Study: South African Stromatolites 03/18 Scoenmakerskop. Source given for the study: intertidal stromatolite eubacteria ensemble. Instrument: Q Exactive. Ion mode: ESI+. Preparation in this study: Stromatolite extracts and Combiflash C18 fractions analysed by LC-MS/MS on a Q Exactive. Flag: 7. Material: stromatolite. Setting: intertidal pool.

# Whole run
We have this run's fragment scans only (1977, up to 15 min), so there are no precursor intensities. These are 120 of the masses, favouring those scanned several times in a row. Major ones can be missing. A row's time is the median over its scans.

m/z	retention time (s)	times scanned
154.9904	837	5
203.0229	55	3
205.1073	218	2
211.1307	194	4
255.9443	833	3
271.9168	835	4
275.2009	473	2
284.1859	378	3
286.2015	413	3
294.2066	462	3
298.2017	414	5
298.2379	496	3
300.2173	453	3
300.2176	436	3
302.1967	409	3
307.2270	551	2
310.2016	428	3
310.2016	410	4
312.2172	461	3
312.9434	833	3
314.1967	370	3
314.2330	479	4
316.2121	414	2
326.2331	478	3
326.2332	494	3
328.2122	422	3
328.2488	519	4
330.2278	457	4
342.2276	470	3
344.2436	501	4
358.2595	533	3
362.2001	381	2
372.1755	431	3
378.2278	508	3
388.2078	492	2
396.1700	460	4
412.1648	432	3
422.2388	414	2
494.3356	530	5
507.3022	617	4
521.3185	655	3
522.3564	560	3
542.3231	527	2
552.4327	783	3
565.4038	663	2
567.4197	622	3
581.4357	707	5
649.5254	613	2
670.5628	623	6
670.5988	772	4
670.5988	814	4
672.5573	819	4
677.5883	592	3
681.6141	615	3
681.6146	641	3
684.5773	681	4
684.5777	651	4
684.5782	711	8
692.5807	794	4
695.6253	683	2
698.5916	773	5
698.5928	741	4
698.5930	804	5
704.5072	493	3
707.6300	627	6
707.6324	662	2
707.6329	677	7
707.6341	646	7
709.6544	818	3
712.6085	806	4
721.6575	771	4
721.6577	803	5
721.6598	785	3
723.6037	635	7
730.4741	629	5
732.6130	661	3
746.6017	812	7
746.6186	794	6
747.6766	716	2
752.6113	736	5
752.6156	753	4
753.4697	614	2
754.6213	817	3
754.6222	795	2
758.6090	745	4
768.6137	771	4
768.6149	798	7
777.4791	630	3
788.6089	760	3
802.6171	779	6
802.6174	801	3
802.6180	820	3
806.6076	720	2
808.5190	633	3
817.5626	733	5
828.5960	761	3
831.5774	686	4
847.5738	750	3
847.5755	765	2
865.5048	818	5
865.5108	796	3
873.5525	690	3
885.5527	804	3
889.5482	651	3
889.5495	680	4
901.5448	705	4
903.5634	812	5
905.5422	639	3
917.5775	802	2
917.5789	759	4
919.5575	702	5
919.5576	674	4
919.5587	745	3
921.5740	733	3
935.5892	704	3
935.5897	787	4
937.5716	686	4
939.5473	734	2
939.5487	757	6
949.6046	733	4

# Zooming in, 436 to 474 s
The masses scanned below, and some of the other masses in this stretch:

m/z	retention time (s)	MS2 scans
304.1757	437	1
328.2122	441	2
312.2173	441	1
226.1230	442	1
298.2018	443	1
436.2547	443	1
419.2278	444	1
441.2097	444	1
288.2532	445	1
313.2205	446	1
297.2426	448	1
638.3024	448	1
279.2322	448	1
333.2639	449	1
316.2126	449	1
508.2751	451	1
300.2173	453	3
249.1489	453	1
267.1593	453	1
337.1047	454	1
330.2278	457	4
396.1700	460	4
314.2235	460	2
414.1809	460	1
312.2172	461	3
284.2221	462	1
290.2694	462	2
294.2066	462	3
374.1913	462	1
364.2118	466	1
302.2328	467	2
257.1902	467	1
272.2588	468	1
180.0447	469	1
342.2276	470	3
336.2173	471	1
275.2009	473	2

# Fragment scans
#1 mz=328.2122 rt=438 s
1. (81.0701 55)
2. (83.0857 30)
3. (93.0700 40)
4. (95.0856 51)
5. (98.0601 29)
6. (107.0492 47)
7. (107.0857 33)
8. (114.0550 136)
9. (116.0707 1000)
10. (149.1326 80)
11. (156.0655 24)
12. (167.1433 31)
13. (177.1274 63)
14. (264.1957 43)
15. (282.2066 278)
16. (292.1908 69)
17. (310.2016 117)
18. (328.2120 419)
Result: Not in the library, but it fragments like 3-hydroxyundecanoyl proline (CCCCCCCCC(O)CC(=O)N1CCCC1C(=O)O) offset by +27.9949 = +CO. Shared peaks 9, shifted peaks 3. Ion C17H30NO5+, neutral C17H29NO5. The link is tentative.
Peaks:
- m/z 328.2120 precursor
- m/z 310.2016 C17H28NO4+ (H2O lost)
- m/z 282.2066 C16H28NO3+ (CH2O2 lost)
- m/z 264.1957 C16H26NO2+ (CH2O2 + H2O lost)
- m/z 177.1274 C12H17O+
- m/z 167.1433 C11H19O+
- m/z 149.1326 C11H17+
- m/z 116.0707 C5H10NO2+
- m/z 114.0550 C5H8NO2+
- m/z 107.0857 C8H11+
- m/z 107.0492 C7H7O+
- m/z 98.0601 C5H8NO+
- m/z 95.0856 C7H11+
- m/z 93.0700 C7H9+
- m/z 83.0857 C6H11+
- m/z 81.0701 C6H9+

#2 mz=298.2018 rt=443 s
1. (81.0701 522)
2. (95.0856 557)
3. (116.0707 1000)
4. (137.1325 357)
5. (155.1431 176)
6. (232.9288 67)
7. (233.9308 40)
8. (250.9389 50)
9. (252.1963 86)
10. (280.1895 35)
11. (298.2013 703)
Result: Ion C16H28NO4+, likely [M+H]+ of C16H27NO4; structure open. Likely class: Carboxylic acids and derivatives.
Peaks:
- m/z 298.2013 precursor
- m/z 252.1963 C15H26NO2+ (CH2O2 lost)
- m/z 155.1431 C10H19O+
- m/z 137.1325 C10H17+
- m/z 116.0707 C5H10NO2+
- m/z 95.0856 C7H11+
- m/z 81.0701 C6H9+

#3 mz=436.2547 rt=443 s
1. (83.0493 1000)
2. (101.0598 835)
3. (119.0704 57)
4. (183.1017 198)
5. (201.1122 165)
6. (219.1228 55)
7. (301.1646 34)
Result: Ion C20H38NO9+, likely [M+NH4]+ of C20H34O9; structure open.
Peaks:
- m/z 219.1228 C10H19O5+
- m/z 201.1122 C10H17O4+
- m/z 183.1017 C10H15O3+
- m/z 119.0704 C5H11O3+
- m/z 101.0598 C5H9O2+
- m/z 83.0493 C5H7O+

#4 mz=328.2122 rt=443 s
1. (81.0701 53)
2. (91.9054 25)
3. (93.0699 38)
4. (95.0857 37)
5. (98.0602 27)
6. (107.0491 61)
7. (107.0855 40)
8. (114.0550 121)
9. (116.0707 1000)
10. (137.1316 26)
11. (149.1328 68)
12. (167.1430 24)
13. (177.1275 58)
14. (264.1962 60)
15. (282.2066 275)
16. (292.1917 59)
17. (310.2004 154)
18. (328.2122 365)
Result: Level 3: related to the [M+H]+ ion of 3-hydroxyundecanoyl proline, CCCCCCCCC(O)CC(=O)N1CCCC1C(=O)O, with +CO (+27.9949 Da). (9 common, 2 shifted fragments) That gives C17H29NO5 ([M+H]+). The link is tentative.
Peaks:
- m/z 328.2122 precursor
- m/z 310.2004 C17H28NO4+ (H2O lost)
- m/z 282.2066 C16H28NO3+ (CH2O2 lost)
- m/z 264.1962 C16H26NO2+ (CH2O2 + H2O lost)
- m/z 177.1275 C12H17O+
- m/z 167.1430 C11H19O+
- m/z 149.1328 C11H17+
- m/z 116.0707 C5H10NO2+
- m/z 114.0550 C5H8NO2+
- m/z 107.0855 C8H11+
- m/z 107.0491 C7H7O+
- m/z 98.0602 C5H8NO+
- m/z 95.0857 C7H11+
- m/z 93.0699 C7H9+
- m/z 81.0701 C6H9+

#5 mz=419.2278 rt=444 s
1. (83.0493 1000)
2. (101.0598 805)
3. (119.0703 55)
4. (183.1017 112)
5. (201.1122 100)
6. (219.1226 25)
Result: Appears at about the same time as scan 3, and together they fit one molecule, C20H34O9, as [M+NH4]+ there and [M+H]+ here. So this ion is probably C20H35O9+.
Peaks:
- m/z 201.1122 C10H17O4+
- m/z 183.1017 C10H15O3+
- m/z 119.0703 C5H11O3+
- m/z 101.0598 C5H9O2+
- m/z 83.0493 C5H7O+

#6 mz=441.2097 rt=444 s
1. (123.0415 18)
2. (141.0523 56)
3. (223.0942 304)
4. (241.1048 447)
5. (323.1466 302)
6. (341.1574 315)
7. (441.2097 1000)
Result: Appears at about the same time as scan 3, and together they fit one molecule, C20H34O9, as [M+NH4]+ there and [M+Na]+ here. So this ion is probably C20H34NaO9+.
Peaks:
- m/z 441.2097 precursor
- m/z 341.1574 C15H26NaO7+
- m/z 323.1466 C15H24NaO6+
- m/z 241.1048 C10H18NaO5+
- m/z 223.0942 C10H16NaO4+
- m/z 141.0523 C5H10NaO3+
- m/z 123.0415 C5H8NaO2+

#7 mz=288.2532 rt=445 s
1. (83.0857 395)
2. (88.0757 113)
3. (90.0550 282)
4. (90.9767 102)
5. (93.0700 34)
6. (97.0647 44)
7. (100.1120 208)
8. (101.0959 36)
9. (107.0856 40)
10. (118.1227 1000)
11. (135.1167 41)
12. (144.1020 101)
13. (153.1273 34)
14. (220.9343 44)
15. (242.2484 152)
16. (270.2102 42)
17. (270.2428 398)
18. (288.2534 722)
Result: Ion C16H34NO3+, likely [M+H]+ of C16H33NO3; structure open. Likely class: Fatty Acyls.
Peaks:
- m/z 288.2534 precursor
- m/z 270.2428 C16H32NO2+ (H2O lost)
- m/z 242.2484 C15H32NO+ (CH2O2 lost)
- m/z 144.1020 C7H14NO2+
- m/z 135.1167 C10H15+
- m/z 118.1227 C6H16NO+
- m/z 107.0856 C8H11+
- m/z 100.1120 C6H14N+
- m/z 97.0647 C6H9O+
- m/z 90.0550 C3H8NO2+
- m/z 88.0757 C4H10NO+
- m/z 83.0857 C6H11+

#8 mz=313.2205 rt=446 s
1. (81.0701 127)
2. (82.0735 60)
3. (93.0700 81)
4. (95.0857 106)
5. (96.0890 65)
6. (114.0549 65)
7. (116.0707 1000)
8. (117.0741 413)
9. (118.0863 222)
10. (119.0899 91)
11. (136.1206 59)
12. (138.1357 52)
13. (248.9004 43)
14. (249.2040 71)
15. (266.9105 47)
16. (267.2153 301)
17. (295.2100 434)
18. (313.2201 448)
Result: Ion formula probably C17H30NO4+. The selected precursor is its M+1 isotope peak.

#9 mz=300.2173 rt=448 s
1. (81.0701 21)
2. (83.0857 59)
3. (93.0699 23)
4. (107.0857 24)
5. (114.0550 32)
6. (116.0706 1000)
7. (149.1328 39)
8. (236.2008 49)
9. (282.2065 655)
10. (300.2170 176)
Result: Ion C16H30NO4+, likely [M+H]+ of C16H29NO4; structure open. Likely class: Carboxylic acids and derivatives.
Possible structures for C16H29NO4 [M+H]+ (probability):
- 3-hydroxyundecanoyl proline, CCCCCCCCC(O)CC(=O)N1CCCC1C(=O)O (in silico), p=0.09
- not listed, p=0.91
Peaks:
- m/z 300.2170 precursor
- m/z 282.2065 C16H28NO3+ (H2O lost)
- m/z 236.2008 C15H26NO+ (CH2O2 + H2O lost)
- m/z 116.0706 C5H10NO2+
- m/z 83.0857 C6H11+

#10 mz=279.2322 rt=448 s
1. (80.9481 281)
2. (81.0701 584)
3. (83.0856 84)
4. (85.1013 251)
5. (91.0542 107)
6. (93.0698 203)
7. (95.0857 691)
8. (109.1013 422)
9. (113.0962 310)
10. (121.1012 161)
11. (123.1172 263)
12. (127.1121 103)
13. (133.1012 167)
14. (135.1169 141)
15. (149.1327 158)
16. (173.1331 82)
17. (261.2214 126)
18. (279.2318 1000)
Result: Composition C18H31O2+; not identified further.
Peaks:
- m/z 279.2318 precursor
- m/z 261.2214 C18H29O+ (H2O lost)
- m/z 149.1327 C11H17+
- m/z 135.1169 C10H15+
- m/z 133.1012 C10H13+
- m/z 127.1121 C8H15O+
- m/z 123.1172 C9H15+
- m/z 121.1012 C9H13+
- m/z 113.0962 C7H13O+
- m/z 109.1013 C8H13+
- m/z 95.0857 C7H11+
- m/z 93.0698 C7H9+
- m/z 91.0542 C7H7+
- m/z 85.1013 C6H13+
- m/z 83.0856 C6H11+
- m/z 81.0701 C6H9+

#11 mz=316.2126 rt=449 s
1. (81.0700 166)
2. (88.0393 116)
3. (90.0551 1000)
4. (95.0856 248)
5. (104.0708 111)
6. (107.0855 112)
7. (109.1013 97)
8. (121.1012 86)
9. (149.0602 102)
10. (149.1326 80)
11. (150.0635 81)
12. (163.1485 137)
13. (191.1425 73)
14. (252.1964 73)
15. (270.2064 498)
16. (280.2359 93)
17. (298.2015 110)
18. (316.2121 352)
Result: Ion C16H30NO5+, likely [M+H]+ of C16H29NO5; structure open.
Peaks:
- m/z 316.2121 precursor
- m/z 298.2015 C16H28NO4+ (H2O lost)
- m/z 270.2064 C15H28NO3+ (CH2O2 lost)
- m/z 252.1964 C15H26NO2+ (CH2O2 + H2O lost)
- m/z 191.1425 C13H19O+
- m/z 163.1485 C12H19+
- m/z 149.1326 C11H17+
- m/z 149.0602 C9H9O2+
- m/z 121.1012 C9H13+
- m/z 109.1013 C8H13+
- m/z 107.0855 C8H11+
- m/z 104.0708 C4H10NO2+
- m/z 95.0856 C7H11+
- m/z 90.0551 C3H8NO2+
- m/z 88.0393 C3H6NO2+
- m/z 81.0700 C6H9+

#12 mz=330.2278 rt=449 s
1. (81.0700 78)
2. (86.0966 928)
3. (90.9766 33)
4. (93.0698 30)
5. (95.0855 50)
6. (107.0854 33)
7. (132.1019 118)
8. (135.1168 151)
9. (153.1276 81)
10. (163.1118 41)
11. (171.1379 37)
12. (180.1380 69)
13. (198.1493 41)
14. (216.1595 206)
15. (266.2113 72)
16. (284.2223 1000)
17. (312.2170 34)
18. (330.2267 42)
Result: Composition C17H32NO5+; not identified further. This ion alone may not settle the call.
Peaks:
- m/z 330.2267 precursor
- m/z 284.2223 C16H30NO3+ (CH2O2 lost)
- m/z 266.2113 C16H28NO2+ (CH2O2 + H2O lost)
- m/z 216.1595 C11H22NO3+
- m/z 198.1493 C11H20NO2+
- m/z 180.1380 C11H18NO+
- m/z 163.1118 C11H15O+
- m/z 153.1276 C10H17O+
- m/z 135.1168 C10H15+
- m/z 132.1019 C6H14NO2+
- m/z 95.0855 C7H11+
- m/z 86.0966 C5H12N+
- m/z 81.0700 C6H9+

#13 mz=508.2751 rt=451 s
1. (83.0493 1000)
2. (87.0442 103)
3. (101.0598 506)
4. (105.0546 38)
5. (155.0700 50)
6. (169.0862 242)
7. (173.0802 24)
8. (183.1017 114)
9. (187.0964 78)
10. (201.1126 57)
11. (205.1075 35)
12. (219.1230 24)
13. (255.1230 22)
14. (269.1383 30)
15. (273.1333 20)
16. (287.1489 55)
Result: Ion C23H42NO11+, likely [M+NH4]+ of C23H38O11; structure open. Likely class: Carboxylic acids and derivatives.
Peaks:
- m/z 287.1489 C14H23O6+
- m/z 201.1126 C10H17O4+
- m/z 187.0964 C9H15O4+
- m/z 183.1017 C10H15O3+
- m/z 169.0862 C9H13O3+
- m/z 155.0700 C8H11O3+
- m/z 101.0598 C5H9O2+
- m/z 87.0442 C4H7O2+
- m/z 83.0493 C5H7O+

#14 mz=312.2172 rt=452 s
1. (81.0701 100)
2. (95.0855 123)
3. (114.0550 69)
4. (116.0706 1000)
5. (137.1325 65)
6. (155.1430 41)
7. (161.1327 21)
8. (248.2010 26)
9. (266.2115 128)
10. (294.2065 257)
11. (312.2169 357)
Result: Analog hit: 3-hydroxydecanoyl proline | CCCCCCCC(O)CC(=O)N1CCCC1C(=O)O | [M+H]+ | delta +26.0157 | +C2H2. (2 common, 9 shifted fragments) Likely C17H29NO4, observed as [M+H]+. The link is tentative.
Peaks:
- m/z 312.2169 precursor
- m/z 294.2065 C17H28NO3+ (H2O lost)
- m/z 266.2115 C16H28NO2+ (CH2O2 lost)
- m/z 248.2010 C16H26NO+ (CH2O2 + H2O lost)
- m/z 161.1327 C12H17+
- m/z 137.1325 C10H17+
- m/z 116.0706 C5H10NO2+
- m/z 114.0550 C5H8NO2+
- m/z 95.0855 C7H11+
- m/z 81.0701 C6H9+

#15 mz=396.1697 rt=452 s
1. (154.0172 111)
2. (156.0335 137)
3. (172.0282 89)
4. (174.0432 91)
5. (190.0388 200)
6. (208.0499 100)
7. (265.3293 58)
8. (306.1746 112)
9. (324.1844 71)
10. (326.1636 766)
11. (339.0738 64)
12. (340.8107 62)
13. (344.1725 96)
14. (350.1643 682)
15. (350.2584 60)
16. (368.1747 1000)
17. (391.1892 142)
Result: Reads as metal adduct ion.

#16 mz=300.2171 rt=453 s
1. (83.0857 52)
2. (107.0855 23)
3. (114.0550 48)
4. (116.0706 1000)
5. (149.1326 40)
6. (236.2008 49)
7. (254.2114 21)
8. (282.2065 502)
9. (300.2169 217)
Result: Ion C16H30NO4+, likely [M+H]+ of C16H29NO4; structure open. Likely class: Carboxylic acids and derivatives.
Possible structures for C16H29NO4 [M+H]+ (probability):
- 3-hydroxyundecanoyl proline, CCCCCCCCC(O)CC(=O)N1CCCC1C(=O)O (in silico), p=0.09
- not listed, p=0.91
Peaks:
- m/z 300.2169 precursor
- m/z 282.2065 C16H28NO3+ (H2O lost)
- m/z 236.2008 C15H26NO+ (CH2O2 + H2O lost)
- m/z 149.1326 C11H17+
- m/z 116.0706 C5H10NO2+
- m/z 114.0550 C5H8NO2+
- m/z 83.0857 C6H11+

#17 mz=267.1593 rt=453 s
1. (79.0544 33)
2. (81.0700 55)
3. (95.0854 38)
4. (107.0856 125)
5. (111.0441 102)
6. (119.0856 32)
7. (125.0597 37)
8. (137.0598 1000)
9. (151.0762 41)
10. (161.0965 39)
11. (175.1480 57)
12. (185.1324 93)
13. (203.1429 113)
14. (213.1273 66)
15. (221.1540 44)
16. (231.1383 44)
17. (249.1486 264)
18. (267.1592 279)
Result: Composition C15H23O4+; not identified further. May be an in-source fragment.
Peaks:
- m/z 267.1592 precursor
- m/z 249.1486 C15H21O3+ (H2O lost)
- m/z 231.1383 C15H19O2+ (2 H2O lost)
- m/z 221.1540 C14H21O2+ (CH2O2 lost)
- m/z 213.1273 C15H17O+ (3 H2O lost)
- m/z 203.1429 C14H19O+ (CH2O2 + H2O lost)
- m/z 185.1324 C14H17+
- m/z 175.1480 C13H19+ (C2H4O4 lost)
- m/z 151.0762 C9H11O2+
- m/z 137.0598 C8H9O2+
- m/z 111.0441 C6H7O2+
- m/z 107.0856 C8H11+
- m/z 81.0700 C6H9+

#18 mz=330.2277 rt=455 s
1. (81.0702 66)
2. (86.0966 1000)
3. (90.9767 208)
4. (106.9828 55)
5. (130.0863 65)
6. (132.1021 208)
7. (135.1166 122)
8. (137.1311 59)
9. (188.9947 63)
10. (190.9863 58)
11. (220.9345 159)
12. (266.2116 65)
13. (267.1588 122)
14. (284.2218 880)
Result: Ion C17H32NO5+, likely [M+H]+ of C17H31NO5; structure open. Likely class: Carboxylic acids and derivatives.
Possible structures for C17H31NO5 [M+H]+ (probability):
- CC(C)CC(NC(=O)CCCCCCCCCC(=O)O)C(=O)O (in silico), p=0.07
- CCC(C)C(NC(=O)CCCCCCCCCC(=O)O)C(=O)O (in silico), p=0.03
- not listed, p=0.90
Peaks:
- m/z 284.2218 C16H30NO3+ (CH2O2 lost)
- m/z 267.1588 C15H23O4+
- m/z 266.2116 C16H28NO2+ (CH2O2 + H2O lost)
- m/z 135.1166 C10H15+
- m/z 132.1021 C6H14NO2+
- m/z 130.0863 C6H12NO2+
- m/z 86.0966 C5H12N+
- m/z 81.0702 C6H9+

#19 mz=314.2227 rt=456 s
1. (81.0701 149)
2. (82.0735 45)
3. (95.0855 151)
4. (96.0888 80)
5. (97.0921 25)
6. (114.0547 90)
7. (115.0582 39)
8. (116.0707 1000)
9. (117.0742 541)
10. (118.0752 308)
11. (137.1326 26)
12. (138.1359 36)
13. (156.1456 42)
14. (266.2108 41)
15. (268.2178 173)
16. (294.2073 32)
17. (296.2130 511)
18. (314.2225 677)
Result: Losses from the precursor: H2O to 296.2130, CH2O2 to 268.2178. Low-mass fragments fit 114.0547 C5H8NO2+, 95.0855 C7H11+, 81.0701 C6H9+.

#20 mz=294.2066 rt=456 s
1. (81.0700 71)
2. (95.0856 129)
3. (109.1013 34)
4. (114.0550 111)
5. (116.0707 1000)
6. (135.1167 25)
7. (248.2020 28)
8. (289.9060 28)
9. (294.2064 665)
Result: Comes out with scan 14, and together they fit one molecule, C17H29NO4, as [M+H]+ there and [M+H-H2O]+ here. That would make the ion C17H28NO3+.
Peaks:
- m/z 294.2064 precursor
- m/z 116.0707 C5H10NO2+
- m/z 114.0550 C5H8NO2+
- m/z 95.0856 C7H11+
- m/z 81.0700 C6H9+

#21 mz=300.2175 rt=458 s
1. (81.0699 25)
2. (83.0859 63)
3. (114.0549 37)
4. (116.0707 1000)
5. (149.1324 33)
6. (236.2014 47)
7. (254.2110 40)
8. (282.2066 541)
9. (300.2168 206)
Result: Ion C16H30NO4+, likely [M+H]+ of C16H29NO4; structure open. Likely class: Carboxylic acids and derivatives.
Possible structures for C16H29NO4 [M+H]+ (probability):
- 3-hydroxyundecanoyl proline, CCCCCCCCC(O)CC(=O)N1CCCC1C(=O)O (in silico), p=0.09
- not listed, p=0.91
Peaks:
- m/z 300.2168 precursor
- m/z 282.2066 C16H28NO3+ (H2O lost)
- m/z 254.2110 C15H28NO2+ (CH2O2 lost)
- m/z 236.2014 C15H26NO+ (CH2O2 + H2O lost)
- m/z 116.0707 C5H10NO2+
- m/z 83.0859 C6H11+

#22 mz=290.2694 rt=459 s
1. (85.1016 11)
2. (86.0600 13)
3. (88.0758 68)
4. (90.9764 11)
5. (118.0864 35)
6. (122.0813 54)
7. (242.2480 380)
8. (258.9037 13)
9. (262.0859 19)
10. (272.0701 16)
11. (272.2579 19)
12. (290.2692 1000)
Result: Ion C16H36NO3+, likely [M+H]+ of C16H35NO3; structure open. Likely class: Organonitrogen compounds.
Peaks:
- m/z 290.2692 precursor
- m/z 272.2579 C16H34NO2+ (H2O lost)
- m/z 242.2480 C15H32NO+ (CH4O2 lost)
- m/z 122.0813 C4H12NO3+
- m/z 118.0864 C5H12NO2+
- m/z 88.0758 C4H10NO+

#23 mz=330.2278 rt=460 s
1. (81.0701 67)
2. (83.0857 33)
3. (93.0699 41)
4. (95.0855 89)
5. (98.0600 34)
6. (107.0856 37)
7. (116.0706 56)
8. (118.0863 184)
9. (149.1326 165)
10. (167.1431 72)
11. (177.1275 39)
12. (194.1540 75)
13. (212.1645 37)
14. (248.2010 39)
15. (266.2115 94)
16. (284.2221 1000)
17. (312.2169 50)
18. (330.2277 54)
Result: Ion C17H32NO5+, likely [M+H]+ of C17H31NO5; structure open. Likely class: Carboxylic acids and derivatives.
Peaks:
- m/z 330.2277 precursor
- m/z 312.2169 C17H30NO4+ (H2O lost)
- m/z 284.2221 C16H30NO3+ (CH2O2 lost)
- m/z 266.2115 C16H28NO2+ (CH2O2 + H2O lost)
- m/z 194.1540 C12H20NO+
- m/z 167.1431 C11H19O+
- m/z 149.1326 C11H17+
- m/z 118.0863 C5H12NO2+
- m/z 116.0706 C5H10NO2+
- m/z 95.0855 C7H11+
- m/z 93.0699 C7H9+
- m/z 81.0701 C6H9+

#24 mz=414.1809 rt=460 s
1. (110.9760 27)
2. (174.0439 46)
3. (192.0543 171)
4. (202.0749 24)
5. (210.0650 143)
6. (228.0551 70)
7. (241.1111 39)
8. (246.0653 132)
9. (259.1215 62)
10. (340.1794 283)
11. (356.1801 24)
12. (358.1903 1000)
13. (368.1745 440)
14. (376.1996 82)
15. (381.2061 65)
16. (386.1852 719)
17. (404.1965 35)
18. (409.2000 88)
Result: Tentative formulas, best first: C16H34NO7P2+ 0.67. The first would be C16H33NO7P2 as [M+H]+. If C16H34NO7P2+: assigned product ions: 386.1852 C15H34NO6P2+, 368.1745 C15H32NO5P2+, 358.1903 C14H34NO5P2+, 340.1794 C14H32NO4P2+, 246.0653 C6H18NO5P2+, 228.0551 C6H16NO4P2+, 192.0543 C3H16NO4P2+, 174.0439 C3H14NO3P2+. Losses from the precursor: CO to 386.1852, CH2O2 to 368.1745, C2H2O3 to 340.1794.

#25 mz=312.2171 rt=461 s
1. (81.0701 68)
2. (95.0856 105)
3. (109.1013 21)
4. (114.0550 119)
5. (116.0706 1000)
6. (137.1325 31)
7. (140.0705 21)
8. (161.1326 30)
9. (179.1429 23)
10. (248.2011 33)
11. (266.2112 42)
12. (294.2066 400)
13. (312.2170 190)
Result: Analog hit: 3-hydroxydecanoyl proline | CCCCCCCC(O)CC(=O)N1CCCC1C(=O)O | [M+H]+ | delta +26.0157 | +C2H2. 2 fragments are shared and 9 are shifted. That gives C17H29NO4 ([M+H]+). Reads as C2H2 more (two carbons and a double bond). The scaffold is a hypothesis.
Peaks:
- m/z 312.2170 precursor
- m/z 294.2066 C17H28NO3+ (H2O lost)
- m/z 266.2112 C16H28NO2+ (CH2O2 lost)
- m/z 248.2011 C16H26NO+ (CH2O2 + H2O lost)
- m/z 179.1429 C12H19O+
- m/z 161.1326 C12H17+
- m/z 140.0705 C7H10NO2+
- m/z 137.1325 C10H17+
- m/z 116.0706 C5H10NO2+
- m/z 114.0550 C5H8NO2+
- m/z 109.1013 C8H13+
- m/z 95.0856 C7H11+
- m/z 81.0701 C6H9+

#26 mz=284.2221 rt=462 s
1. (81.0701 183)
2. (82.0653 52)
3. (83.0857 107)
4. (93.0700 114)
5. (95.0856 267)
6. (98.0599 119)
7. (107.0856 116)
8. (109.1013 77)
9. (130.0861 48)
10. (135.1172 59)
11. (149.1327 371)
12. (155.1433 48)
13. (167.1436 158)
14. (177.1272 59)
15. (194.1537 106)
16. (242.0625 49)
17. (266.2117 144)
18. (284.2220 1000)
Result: Composition C16H30NO3+; not identified further.
Peaks:
- m/z 284.2220 precursor
- m/z 266.2117 C16H28NO2+ (H2O lost)
- m/z 194.1537 C12H20NO+ (C4H10O2 lost)
- m/z 167.1436 C11H19O+
- m/z 155.1433 C10H19O+
- m/z 149.1327 C11H17+
- m/z 135.1172 C10H15+
- m/z 130.0861 C6H12NO2+
- m/z 109.1013 C8H13+
- m/z 107.0856 C8H11+
- m/z 98.0599 C5H8NO+
- m/z 95.0856 C7H11+
- m/z 93.0700 C7H9+
- m/z 83.0857 C6H11+
- m/z 82.0653 C5H8N+
- m/z 81.0701 C6H9+

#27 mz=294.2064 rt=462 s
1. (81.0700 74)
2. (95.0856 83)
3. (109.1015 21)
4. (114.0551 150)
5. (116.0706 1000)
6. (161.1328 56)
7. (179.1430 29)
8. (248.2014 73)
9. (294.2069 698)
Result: Elutes with scan 14, and together they fit one molecule, C17H29NO4, as [M+H]+ there and [M+H-H2O]+ here. So this ion is probably C17H28NO3+.
Peaks:
- m/z 294.2069 precursor
- m/z 179.1430 C12H19O+
- m/z 161.1328 C12H17+
- m/z 116.0706 C5H10NO2+
- m/z 114.0551 C5H8NO2+
- m/z 109.1015 C8H13+
- m/z 95.0856 C7H11+
- m/z 81.0700 C6H9+

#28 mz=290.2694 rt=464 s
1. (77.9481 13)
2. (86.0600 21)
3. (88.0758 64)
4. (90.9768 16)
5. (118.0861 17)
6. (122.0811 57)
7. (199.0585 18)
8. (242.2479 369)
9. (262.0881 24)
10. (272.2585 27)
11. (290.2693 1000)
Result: Ion C16H36NO3+, likely [M+H]+ of C16H35NO3; structure open. Likely class: Organonitrogen compounds.
Peaks:
- m/z 290.2693 precursor
- m/z 272.2585 C16H34NO2+ (H2O lost)
- m/z 242.2479 C15H32NO+ (CH4O2 lost)
- m/z 122.0811 C4H12NO3+
- m/z 118.0861 C5H12NO2+
- m/z 88.0758 C4H10NO+
- m/z 86.0600 C4H8NO+

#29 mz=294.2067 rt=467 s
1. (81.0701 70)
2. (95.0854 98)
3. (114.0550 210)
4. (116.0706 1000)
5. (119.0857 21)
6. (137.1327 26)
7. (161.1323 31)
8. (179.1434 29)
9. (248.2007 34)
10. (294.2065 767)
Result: This mass peaks at the same time as that of scan 14, and together they fit one molecule, C17H29NO4, as [M+H]+ there and [M+H-H2O]+ here. So this ion is probably C17H28NO3+.
Peaks:
- m/z 294.2065 precursor
- m/z 179.1434 C12H19O+
- m/z 161.1323 C12H17+
- m/z 137.1327 C10H17+
- m/z 119.0857 C9H11+
- m/z 116.0706 C5H10NO2+
- m/z 114.0550 C5H8NO2+
- m/z 95.0854 C7H11+
- m/z 81.0701 C6H9+

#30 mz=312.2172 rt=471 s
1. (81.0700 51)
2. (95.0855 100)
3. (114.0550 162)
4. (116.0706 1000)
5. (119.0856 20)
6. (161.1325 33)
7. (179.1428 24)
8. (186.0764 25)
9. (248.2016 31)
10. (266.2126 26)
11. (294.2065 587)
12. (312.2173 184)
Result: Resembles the [M+H]+ spectrum of 3-hydroxydecanoyl proline (CCCCCCCC(O)CC(=O)N1CCCC1C(=O)O, m/z 286.2013); the precursor differs by +C2H2. 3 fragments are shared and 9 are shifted. So [M+H]+ of C17H29NO4. Likely change: C2H2 more (two carbons and a double bond). The link is tentative.
Peaks:
- m/z 312.2173 precursor
- m/z 294.2065 C17H28NO3+ (H2O lost)
- m/z 266.2126 C16H28NO2+ (CH2O2 lost)
- m/z 248.2016 C16H26NO+ (CH2O2 + H2O lost)
- m/z 179.1428 C12H19O+
- m/z 161.1325 C12H17+
- m/z 119.0856 C9H11+
- m/z 116.0706 C5H10NO2+
- m/z 114.0550 C5H8NO2+
- m/z 95.0855 C7H11+
- m/z 81.0700 C6H9+

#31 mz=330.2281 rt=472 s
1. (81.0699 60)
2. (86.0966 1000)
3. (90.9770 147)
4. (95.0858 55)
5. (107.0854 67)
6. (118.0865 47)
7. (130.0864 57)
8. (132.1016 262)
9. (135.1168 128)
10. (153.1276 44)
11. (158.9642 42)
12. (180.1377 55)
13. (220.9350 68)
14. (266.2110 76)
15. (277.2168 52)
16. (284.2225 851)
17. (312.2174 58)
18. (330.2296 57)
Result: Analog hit: 3-hydroxydecanoyl leucine | CCCCCCCC(O)CC(=O)NC(CC(C)C)C(=O)O | [M+H]+ | delta +27.9949 | +CO. 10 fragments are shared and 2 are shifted. Likely C17H31NO5, observed as [M+H]+. Treat the relationship as a lead only.
Peaks:
- m/z 330.2296 precursor
- m/z 312.2174 C17H30NO4+ (H2O lost)
- m/z 284.2225 C16H30NO3+ (CH2O2 lost)
- m/z 266.2110 C16H28NO2+ (CH2O2 + H2O lost)
- m/z 153.1276 C10H17O+
- m/z 135.1168 C10H15+
- m/z 132.1016 C6H14NO2+
- m/z 130.0864 C6H12NO2+
- m/z 107.0854 C8H11+
- m/z 95.0858 C7H11+
- m/z 86.0966 C5H12N+
- m/z 81.0699 C6H9+

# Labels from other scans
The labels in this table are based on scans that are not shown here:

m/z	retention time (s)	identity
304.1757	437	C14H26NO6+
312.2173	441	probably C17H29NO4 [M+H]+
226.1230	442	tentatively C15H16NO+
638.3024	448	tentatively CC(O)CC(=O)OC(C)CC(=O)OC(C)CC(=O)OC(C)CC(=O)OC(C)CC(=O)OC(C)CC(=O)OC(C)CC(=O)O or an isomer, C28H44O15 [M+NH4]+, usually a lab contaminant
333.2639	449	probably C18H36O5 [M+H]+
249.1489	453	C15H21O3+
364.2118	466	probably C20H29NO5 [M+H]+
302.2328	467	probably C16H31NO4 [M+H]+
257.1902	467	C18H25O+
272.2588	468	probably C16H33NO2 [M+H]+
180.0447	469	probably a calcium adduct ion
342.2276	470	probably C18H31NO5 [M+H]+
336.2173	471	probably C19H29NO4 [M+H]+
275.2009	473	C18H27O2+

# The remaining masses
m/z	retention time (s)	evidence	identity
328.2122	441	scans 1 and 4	probably C17H29NO5 [M+H]+
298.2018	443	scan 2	probably C16H27NO4 [M+H]+
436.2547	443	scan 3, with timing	probably [M+NH4]+ of the molecule that gives 419.2278 (C20H34O9)
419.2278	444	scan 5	probably C20H34O9 [M+H]+
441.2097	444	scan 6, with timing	probably [M+Na]+ of the molecule that gives 419.2278 (C20H34O9)
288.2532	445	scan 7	probably C16H33NO3 [M+H]+
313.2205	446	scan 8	perhaps an isotope peak of C17H30NO4+
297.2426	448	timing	probably [M+H-2H2O]+ of the molecule that gives 333.2639 (C18H36O5)
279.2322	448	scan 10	C18H31O2+
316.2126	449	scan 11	probably C16H29NO5 [M+H]+
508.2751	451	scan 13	probably C23H38O11 [M+NH4]+
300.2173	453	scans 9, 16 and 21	probably C16H29NO4 [M+H]+
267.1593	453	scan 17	C15H23O4+
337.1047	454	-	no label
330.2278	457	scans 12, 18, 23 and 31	probably C17H31NO5 [M+H]+
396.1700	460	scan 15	probably a metal adduct ion
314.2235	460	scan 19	no label
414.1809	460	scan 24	no label
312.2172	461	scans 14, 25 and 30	probably C17H29NO4 [M+H]+
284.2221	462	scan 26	C16H30NO3+
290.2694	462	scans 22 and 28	probably C16H35NO3 [M+H]+
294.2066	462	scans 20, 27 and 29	C17H28NO3+
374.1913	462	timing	probably [M+2Na-H]+ of the molecule that gives 330.2278 (C17H31NO5)

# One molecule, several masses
- At 444 s, 3 masses probably come from one molecule, C20H34O9: 419.2278 [M+H]+, 441.2097 [M+Na]+ and 436.2547 [M+NH4]+.
- At 449 s, 2 masses probably come from one molecule, C18H36O5: 333.2639 [M+H]+ and 297.2426 [M+H-2H2O]+.
- At 457 s, 2 masses probably come from one molecule, C17H31NO5: 330.2278 [M+H]+ and 374.1913 [M+2Na-H]+.